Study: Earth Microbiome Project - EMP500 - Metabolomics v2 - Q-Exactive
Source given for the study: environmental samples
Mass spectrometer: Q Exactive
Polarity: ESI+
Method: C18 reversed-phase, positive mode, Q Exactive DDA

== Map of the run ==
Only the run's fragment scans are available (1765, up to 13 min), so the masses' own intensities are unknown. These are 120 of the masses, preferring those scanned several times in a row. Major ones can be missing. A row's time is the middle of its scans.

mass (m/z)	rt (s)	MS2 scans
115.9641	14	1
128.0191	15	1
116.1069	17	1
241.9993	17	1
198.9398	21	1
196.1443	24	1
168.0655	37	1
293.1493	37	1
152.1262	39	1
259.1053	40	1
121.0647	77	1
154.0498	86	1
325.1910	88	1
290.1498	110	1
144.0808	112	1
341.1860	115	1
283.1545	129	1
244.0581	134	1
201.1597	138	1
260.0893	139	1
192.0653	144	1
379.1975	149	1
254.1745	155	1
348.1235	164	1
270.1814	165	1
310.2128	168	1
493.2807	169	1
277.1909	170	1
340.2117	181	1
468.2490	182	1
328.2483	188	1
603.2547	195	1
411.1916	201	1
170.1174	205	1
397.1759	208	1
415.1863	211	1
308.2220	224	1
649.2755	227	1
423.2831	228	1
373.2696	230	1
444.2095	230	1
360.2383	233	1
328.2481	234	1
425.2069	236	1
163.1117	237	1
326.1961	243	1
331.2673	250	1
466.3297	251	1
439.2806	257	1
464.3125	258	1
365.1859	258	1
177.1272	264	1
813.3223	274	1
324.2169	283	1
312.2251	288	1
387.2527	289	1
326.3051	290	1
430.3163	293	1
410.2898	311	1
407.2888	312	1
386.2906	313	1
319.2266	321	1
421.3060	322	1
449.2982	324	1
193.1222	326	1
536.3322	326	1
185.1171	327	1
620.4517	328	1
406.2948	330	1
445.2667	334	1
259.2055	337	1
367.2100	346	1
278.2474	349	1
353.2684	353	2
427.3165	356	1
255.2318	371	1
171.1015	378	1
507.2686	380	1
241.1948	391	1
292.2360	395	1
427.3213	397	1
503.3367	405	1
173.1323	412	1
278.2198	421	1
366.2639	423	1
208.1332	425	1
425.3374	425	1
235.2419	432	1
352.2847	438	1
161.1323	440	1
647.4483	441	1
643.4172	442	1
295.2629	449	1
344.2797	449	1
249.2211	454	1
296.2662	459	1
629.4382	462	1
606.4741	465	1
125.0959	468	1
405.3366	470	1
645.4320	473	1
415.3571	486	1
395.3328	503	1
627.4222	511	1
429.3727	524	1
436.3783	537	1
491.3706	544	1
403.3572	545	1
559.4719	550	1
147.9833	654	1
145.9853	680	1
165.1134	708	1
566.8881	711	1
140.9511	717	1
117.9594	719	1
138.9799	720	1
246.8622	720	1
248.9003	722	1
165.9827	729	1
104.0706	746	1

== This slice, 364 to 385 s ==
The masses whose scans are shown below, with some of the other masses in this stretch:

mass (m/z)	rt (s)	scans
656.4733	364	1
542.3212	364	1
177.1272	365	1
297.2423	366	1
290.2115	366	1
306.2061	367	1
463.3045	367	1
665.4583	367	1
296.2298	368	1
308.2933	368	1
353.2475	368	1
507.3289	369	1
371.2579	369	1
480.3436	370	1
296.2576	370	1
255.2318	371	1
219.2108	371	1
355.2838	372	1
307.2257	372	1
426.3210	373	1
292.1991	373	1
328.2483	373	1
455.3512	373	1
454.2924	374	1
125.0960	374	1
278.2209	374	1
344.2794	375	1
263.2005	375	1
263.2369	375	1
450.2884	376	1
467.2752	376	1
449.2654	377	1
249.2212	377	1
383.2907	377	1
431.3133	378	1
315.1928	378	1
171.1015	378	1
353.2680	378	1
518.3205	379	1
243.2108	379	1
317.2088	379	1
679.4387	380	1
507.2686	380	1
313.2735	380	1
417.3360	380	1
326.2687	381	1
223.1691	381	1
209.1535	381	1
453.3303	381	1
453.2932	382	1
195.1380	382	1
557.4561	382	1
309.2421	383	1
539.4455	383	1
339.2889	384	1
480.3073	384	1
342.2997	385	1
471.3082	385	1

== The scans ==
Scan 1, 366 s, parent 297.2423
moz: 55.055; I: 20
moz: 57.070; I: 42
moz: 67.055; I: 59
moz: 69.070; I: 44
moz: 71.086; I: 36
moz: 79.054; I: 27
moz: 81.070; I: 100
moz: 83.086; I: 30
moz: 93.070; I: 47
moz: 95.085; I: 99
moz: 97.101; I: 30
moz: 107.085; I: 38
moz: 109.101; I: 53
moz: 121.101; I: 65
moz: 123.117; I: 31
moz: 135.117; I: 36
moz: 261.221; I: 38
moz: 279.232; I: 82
Composition C18H33O3+; not identified further.

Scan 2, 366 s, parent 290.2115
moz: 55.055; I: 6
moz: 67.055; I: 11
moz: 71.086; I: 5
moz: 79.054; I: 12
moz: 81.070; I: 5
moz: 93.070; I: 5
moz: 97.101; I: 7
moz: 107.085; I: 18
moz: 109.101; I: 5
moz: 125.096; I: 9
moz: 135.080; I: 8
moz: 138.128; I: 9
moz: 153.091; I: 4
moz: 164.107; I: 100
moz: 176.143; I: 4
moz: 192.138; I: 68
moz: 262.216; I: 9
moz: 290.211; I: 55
Composition C18H28NO2+; not identified further.

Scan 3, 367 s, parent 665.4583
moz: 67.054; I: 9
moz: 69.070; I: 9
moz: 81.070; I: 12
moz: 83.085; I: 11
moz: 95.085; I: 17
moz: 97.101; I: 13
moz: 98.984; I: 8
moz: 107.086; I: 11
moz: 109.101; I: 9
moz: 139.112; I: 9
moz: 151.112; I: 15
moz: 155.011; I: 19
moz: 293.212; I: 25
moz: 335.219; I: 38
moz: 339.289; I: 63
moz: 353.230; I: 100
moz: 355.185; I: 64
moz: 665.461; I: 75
Tentative composition C36H66NaO9+. A better scan would help confirm this.

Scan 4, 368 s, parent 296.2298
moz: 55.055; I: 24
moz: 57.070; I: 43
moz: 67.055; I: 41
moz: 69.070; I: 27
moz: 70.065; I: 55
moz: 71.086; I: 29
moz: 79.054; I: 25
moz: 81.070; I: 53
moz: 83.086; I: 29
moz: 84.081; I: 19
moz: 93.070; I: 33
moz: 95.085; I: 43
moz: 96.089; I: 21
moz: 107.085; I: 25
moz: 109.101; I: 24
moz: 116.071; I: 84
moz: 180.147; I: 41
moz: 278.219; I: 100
Losses from the precursor: H2O to 278.219. Low-mass fragments fit 116.071 C5H10NO2+, 95.085 C7H11+, 81.070 C6H9+, 70.065 C4H8N+, 57.070 C4H9+. Possible markers: 70.065 (proline immonium).

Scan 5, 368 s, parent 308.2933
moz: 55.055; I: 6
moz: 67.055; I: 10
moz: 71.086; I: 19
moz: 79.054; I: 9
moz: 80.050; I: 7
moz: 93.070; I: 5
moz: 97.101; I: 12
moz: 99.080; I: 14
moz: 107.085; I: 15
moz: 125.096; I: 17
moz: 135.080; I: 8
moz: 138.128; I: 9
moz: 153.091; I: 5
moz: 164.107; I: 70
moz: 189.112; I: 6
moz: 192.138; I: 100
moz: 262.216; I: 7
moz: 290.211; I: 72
Low-mass fragments fit 125.096 C8H13O+, 107.085 C8H11+, 99.080 C6H11O+, 97.101 C7H13+, 71.086 C5H11+.

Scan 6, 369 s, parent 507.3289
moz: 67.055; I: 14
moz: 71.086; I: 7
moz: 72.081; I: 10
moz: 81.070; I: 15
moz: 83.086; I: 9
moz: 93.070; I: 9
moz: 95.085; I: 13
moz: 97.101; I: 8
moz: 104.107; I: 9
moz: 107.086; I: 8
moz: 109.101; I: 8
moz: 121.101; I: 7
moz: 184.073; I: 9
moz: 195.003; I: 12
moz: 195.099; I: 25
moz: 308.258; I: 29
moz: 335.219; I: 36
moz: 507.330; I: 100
Low-mass fragments fit 104.107 C5H14NO+, 95.085 C7H11+, 81.070 C6H9+, 72.081 C4H10N+, 67.055 C5H7+. Possible markers: 104.107 (choline).

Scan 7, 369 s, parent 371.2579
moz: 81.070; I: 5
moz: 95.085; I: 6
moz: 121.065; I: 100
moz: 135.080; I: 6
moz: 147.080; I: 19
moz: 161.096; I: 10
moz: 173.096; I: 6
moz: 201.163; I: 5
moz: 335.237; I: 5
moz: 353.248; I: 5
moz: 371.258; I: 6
Level 3: related to the [M+H]+ ion of Methandrostenolone, CC12C=CC(=O)C=C1CCC1C2CCC2(C)C1CCC2(C)O, with +C4H6O (+70.0419 Da). Formula C24H34O3, [M+H]+. The scaffold is a hypothesis.

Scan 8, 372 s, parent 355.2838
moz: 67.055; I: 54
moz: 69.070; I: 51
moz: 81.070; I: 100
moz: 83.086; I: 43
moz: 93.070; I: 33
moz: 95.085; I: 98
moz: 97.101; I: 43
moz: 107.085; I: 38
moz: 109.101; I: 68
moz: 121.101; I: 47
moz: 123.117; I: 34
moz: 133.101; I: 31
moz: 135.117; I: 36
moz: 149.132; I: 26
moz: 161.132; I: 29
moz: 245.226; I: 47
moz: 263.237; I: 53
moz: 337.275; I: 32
Likely formula C21H38O4 ([M+H]+, ion C21H39O4+).

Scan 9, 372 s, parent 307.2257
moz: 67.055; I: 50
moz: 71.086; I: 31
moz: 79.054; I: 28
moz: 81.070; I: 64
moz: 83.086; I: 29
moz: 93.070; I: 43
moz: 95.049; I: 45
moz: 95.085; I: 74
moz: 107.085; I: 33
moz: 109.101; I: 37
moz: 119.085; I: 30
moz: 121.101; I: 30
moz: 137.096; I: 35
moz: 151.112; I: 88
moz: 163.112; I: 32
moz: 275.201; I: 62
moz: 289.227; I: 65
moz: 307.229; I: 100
Losses from the precursor: CH4O to 275.201. Low-mass fragments fit 151.112 C10H15O+, 95.085 C7H11+, 95.049 C6H7O+, 81.070 C6H9+, 67.055 C5H7+.

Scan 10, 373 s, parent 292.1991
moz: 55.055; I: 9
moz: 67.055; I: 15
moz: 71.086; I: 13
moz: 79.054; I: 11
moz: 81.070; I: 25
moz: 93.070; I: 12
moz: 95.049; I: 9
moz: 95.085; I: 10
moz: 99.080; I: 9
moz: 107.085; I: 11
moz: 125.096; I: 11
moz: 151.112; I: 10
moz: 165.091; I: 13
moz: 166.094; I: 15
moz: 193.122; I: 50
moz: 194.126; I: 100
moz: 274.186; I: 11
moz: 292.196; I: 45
Tentative composition C18H27O3+. What was isolated is the M+1 isotope of that ion.

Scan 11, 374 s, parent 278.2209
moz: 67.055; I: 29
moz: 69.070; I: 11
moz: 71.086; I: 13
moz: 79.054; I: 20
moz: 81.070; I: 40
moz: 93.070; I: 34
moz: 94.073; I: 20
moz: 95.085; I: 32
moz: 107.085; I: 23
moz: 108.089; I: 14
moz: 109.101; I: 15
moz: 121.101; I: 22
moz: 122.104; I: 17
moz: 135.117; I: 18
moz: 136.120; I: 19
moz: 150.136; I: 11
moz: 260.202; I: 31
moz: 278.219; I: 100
Low-mass fragments fit 107.085 C8H11+, 95.085 C7H11+, 93.070 C7H9+, 81.070 C6H9+, 67.055 C5H7+.

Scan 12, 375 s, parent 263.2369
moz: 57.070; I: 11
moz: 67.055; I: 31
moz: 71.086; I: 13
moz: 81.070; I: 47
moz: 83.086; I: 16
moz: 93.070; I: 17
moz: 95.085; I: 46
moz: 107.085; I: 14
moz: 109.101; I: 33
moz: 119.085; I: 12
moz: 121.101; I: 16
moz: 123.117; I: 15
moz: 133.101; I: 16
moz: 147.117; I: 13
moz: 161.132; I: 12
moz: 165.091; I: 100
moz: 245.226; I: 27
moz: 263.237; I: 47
Losses from the precursor: H2O to 245.226. Fragments: 109.101 C8H13+, 95.085 C7H11+, 81.070 C6H9+, 67.055 C5H7+. Composition C18H31O+; not identified further.

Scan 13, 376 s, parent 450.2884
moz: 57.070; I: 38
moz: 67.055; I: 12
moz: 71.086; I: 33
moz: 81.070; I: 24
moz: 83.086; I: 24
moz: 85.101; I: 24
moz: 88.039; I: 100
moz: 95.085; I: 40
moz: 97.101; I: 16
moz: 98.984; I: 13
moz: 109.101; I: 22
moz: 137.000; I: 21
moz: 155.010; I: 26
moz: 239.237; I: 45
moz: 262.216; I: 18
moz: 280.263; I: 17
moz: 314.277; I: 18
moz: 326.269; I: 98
Assigned ions: 326.269 C19H36NO3+, 88.039 C3H6NO2+. Likely formula C22H43NO6S ([M+H]+, ion C22H44NO6S+).

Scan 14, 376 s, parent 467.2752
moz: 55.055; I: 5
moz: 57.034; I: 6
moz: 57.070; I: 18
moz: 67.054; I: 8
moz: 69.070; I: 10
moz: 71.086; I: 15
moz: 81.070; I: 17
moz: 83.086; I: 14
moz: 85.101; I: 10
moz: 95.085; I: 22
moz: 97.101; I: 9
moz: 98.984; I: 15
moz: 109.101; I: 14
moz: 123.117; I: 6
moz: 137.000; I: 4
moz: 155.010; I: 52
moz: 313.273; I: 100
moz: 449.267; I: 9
Tentative composition C22H44O8P+. Likely class: Glycerophospholipids.

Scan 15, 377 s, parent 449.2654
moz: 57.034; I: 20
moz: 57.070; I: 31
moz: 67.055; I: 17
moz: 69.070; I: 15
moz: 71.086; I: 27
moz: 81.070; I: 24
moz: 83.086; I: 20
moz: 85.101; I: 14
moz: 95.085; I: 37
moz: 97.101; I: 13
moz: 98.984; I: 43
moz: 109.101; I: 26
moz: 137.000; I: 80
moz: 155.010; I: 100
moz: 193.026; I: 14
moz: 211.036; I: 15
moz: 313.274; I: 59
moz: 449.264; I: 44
Tentative composition C22H42O7P+. Another ion of the same compound would help confirm this.

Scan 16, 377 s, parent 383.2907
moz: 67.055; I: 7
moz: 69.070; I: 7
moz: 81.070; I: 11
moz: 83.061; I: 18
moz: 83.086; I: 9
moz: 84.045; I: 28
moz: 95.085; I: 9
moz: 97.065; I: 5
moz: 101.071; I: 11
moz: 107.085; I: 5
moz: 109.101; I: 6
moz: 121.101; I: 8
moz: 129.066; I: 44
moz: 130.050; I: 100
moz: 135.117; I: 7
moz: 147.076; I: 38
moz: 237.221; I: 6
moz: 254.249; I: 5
Fragment formulas: 147.076 C5H11N2O3+, 130.050 C5H8NO3+, 129.066 C5H9N2O2+. A weak lead: FA 16:1 amide of glutamine, C21H38N2O4, [M+H]+.

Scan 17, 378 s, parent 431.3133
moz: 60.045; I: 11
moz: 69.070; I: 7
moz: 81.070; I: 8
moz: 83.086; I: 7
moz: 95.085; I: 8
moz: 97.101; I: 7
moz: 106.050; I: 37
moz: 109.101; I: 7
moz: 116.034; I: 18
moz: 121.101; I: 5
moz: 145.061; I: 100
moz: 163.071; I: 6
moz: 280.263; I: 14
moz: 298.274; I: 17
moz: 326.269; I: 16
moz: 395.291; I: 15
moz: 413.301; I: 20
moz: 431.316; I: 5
Losses from the precursor: 2 H2O to 395.291. Tentative composition C25H44NaO4+. Another ion of the same compound would help confirm this. Much of the strong signal is not assigned to this ion.

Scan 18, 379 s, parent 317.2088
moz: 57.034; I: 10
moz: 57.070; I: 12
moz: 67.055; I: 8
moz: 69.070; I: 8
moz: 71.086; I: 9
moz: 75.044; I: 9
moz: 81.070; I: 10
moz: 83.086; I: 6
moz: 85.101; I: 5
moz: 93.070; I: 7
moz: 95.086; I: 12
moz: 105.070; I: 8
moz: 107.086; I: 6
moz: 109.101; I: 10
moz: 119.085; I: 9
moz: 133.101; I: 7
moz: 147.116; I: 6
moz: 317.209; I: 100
Composition C18H30NaO3+; not identified further. Another ion of the same compound would help confirm this.

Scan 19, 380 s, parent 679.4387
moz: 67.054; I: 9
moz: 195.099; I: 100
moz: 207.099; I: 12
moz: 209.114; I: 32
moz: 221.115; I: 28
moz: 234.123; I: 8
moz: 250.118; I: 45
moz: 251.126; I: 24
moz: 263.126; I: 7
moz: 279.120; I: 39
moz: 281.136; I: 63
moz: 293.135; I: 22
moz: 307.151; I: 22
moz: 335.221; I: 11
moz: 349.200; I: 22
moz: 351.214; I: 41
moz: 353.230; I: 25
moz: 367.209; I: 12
Low-mass fragments fit 67.054 C5H7+. Ranked ion formulas (unconfirmed): C36H64NaO10+ 0.16.

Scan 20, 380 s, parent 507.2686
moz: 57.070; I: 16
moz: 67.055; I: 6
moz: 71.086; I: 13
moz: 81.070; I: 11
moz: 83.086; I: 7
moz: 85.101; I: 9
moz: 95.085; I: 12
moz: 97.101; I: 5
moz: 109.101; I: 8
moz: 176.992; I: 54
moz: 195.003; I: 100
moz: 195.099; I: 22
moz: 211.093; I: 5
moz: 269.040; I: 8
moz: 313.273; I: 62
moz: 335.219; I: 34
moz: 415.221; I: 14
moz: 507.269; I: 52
Likely the lipid LPG 16:0 (C22H45O9P, [M+Na]+).

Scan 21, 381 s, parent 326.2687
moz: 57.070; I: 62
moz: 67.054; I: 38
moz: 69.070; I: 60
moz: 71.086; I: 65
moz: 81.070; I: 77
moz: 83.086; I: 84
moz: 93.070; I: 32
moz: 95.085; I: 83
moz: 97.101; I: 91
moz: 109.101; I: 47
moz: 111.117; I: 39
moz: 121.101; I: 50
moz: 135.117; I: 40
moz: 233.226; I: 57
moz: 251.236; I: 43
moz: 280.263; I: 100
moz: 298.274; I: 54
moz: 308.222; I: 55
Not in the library, but it fragments like FA 16:1 offset by +71.0371 = +C3H5NO. Ion C19H36NO3+, neutral C19H35NO3. Treat the relationship as a lead only.

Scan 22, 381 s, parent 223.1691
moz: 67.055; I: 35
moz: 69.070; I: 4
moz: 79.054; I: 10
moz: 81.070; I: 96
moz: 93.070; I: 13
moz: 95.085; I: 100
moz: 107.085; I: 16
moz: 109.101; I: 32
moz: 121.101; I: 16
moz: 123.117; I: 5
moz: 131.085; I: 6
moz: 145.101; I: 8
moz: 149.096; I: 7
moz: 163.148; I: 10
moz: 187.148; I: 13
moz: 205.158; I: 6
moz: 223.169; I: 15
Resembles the [M+H-H2O]+ spectrum of FA 20:2;O (m/z 307.2632); the precursor differs by -C6H12. Ion formula C14H23O2+. The link is tentative.

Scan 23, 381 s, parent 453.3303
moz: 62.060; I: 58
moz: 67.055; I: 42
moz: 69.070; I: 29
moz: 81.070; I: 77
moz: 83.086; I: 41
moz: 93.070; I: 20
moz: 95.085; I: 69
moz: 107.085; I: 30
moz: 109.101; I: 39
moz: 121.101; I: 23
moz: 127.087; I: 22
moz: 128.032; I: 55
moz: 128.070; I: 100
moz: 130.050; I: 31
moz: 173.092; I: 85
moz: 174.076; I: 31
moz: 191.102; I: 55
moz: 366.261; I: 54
Low-mass fragments fit 173.092 C7H13N2O3+, 128.070 C6H10NO2+, 95.085 C7H11+, 81.070 C6H9+, 62.060 C2H8NO+. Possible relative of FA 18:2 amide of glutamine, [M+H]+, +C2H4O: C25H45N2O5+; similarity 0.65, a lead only.

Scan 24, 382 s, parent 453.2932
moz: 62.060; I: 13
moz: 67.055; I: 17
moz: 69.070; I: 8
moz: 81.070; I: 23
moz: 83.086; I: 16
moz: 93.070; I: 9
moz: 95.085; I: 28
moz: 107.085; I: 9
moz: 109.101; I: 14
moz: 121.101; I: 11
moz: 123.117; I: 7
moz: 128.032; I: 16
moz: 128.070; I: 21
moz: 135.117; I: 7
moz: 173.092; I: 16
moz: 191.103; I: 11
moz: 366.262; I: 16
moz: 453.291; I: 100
Likely formula C22H42N2O6 ([M+Na]+, ion C22H42N2NaO6+). A better scan would help confirm this.
Chance of each structure for C22H42N2O6 [M+Na]+:
  N-3-hydroxy-13-methyl-hexadecanoyl glycyl-serine, CC(C)CCCCCCCCCCCC(O)CC(=O)NCC(=O)NC(CO)C(=O)O (8%)
  CCCCCCCCCCCCCCCC(=O)NC(CO)C(=O)NC(CO)C(=O)O (in silico) (4%)
  something else (88%)

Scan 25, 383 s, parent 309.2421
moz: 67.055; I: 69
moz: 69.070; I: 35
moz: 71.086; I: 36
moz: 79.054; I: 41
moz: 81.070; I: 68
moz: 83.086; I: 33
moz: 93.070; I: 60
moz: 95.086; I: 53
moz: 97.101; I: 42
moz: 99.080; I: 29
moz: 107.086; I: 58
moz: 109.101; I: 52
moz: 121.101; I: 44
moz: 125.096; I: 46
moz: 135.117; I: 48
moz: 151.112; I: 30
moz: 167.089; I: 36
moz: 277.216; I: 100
Losses from the precursor: CH4O to 277.216. Fragment formulas: 277.216 C18H29O2+, 81.070 C6H9+, 67.055 C5H7+. A weak lead: FA 18:3;O methyl ester, C19H32O3, [M+H]+.

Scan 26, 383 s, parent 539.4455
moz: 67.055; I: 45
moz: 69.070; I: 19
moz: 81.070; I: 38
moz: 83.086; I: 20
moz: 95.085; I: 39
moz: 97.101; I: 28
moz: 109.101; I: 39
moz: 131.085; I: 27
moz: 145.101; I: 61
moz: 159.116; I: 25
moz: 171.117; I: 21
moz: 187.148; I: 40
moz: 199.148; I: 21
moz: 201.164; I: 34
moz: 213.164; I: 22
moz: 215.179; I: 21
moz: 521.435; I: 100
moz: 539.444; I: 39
Tentative composition C36H59O3+.

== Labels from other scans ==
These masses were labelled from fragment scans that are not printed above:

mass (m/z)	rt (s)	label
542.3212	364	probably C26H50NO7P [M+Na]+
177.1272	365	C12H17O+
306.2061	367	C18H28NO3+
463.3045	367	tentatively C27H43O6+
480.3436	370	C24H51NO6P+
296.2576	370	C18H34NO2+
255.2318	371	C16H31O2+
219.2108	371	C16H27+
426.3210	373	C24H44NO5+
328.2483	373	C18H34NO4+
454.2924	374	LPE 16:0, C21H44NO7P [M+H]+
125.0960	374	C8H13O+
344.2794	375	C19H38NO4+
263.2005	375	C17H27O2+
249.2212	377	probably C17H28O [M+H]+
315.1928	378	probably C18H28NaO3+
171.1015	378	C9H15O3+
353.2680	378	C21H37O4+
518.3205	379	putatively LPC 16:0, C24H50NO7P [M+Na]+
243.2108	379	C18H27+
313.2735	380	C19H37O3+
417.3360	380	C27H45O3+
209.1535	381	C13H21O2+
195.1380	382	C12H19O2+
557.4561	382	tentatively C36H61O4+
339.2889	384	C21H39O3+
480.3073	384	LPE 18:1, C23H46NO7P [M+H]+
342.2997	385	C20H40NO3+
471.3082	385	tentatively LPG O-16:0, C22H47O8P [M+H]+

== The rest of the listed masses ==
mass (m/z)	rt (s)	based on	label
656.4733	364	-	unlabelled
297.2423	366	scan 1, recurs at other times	C18H33O3+ (perhaps background, or a peak's tail)
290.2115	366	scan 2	C18H28NO2+
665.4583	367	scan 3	tentatively C36H66NaO9+
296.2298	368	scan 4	unlabelled
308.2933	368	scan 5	unlabelled
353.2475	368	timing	probably [M+H-H2O]+ of the molecule that gives 371.2579 (C24H34O3)
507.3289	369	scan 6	unlabelled
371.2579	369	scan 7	probably C24H34O3 [M+H]+
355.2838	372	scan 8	probably C21H38O4 [M+H]+
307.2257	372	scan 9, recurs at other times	unlabelled (perhaps background, or a peak's tail)
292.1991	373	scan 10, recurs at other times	perhaps an isotope peak of C18H27O3+ (perhaps background, or a peak's tail)
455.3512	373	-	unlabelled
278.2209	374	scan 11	unlabelled
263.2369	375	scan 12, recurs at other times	C18H31O+ (perhaps background, or a peak's tail)
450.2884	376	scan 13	probably C22H43NO6S [M+H]+
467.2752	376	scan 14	tentatively C22H44O8P+
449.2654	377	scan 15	tentatively C22H42O7P+
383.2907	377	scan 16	tentatively FA 16:1 amide of glutamine, C21H38N2O4 [M+H]+
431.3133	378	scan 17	tentatively C25H44NaO4+ (the spectrum may be mixed)
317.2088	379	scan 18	probably C18H30NaO3+
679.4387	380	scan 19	unlabelled
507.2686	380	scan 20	likely LPG 16:0, C22H45O9P [M+Na]+
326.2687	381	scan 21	C19H36NO3+
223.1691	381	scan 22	C14H23O2+
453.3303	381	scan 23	unlabelled
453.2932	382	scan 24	probably C22H42N2O6 [M+Na]+
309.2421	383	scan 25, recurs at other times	tentatively FA 18:3;O methyl ester, C19H32O3 [M+H]+ (perhaps background, or a peak's tail)
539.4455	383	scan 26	tentatively C36H59O3+

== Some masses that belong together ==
- At 369 s, 2 masses probably come from one molecule, C24H34O3: 371.2579 [M+H]+ and 353.2475 [M+H-H2O]+.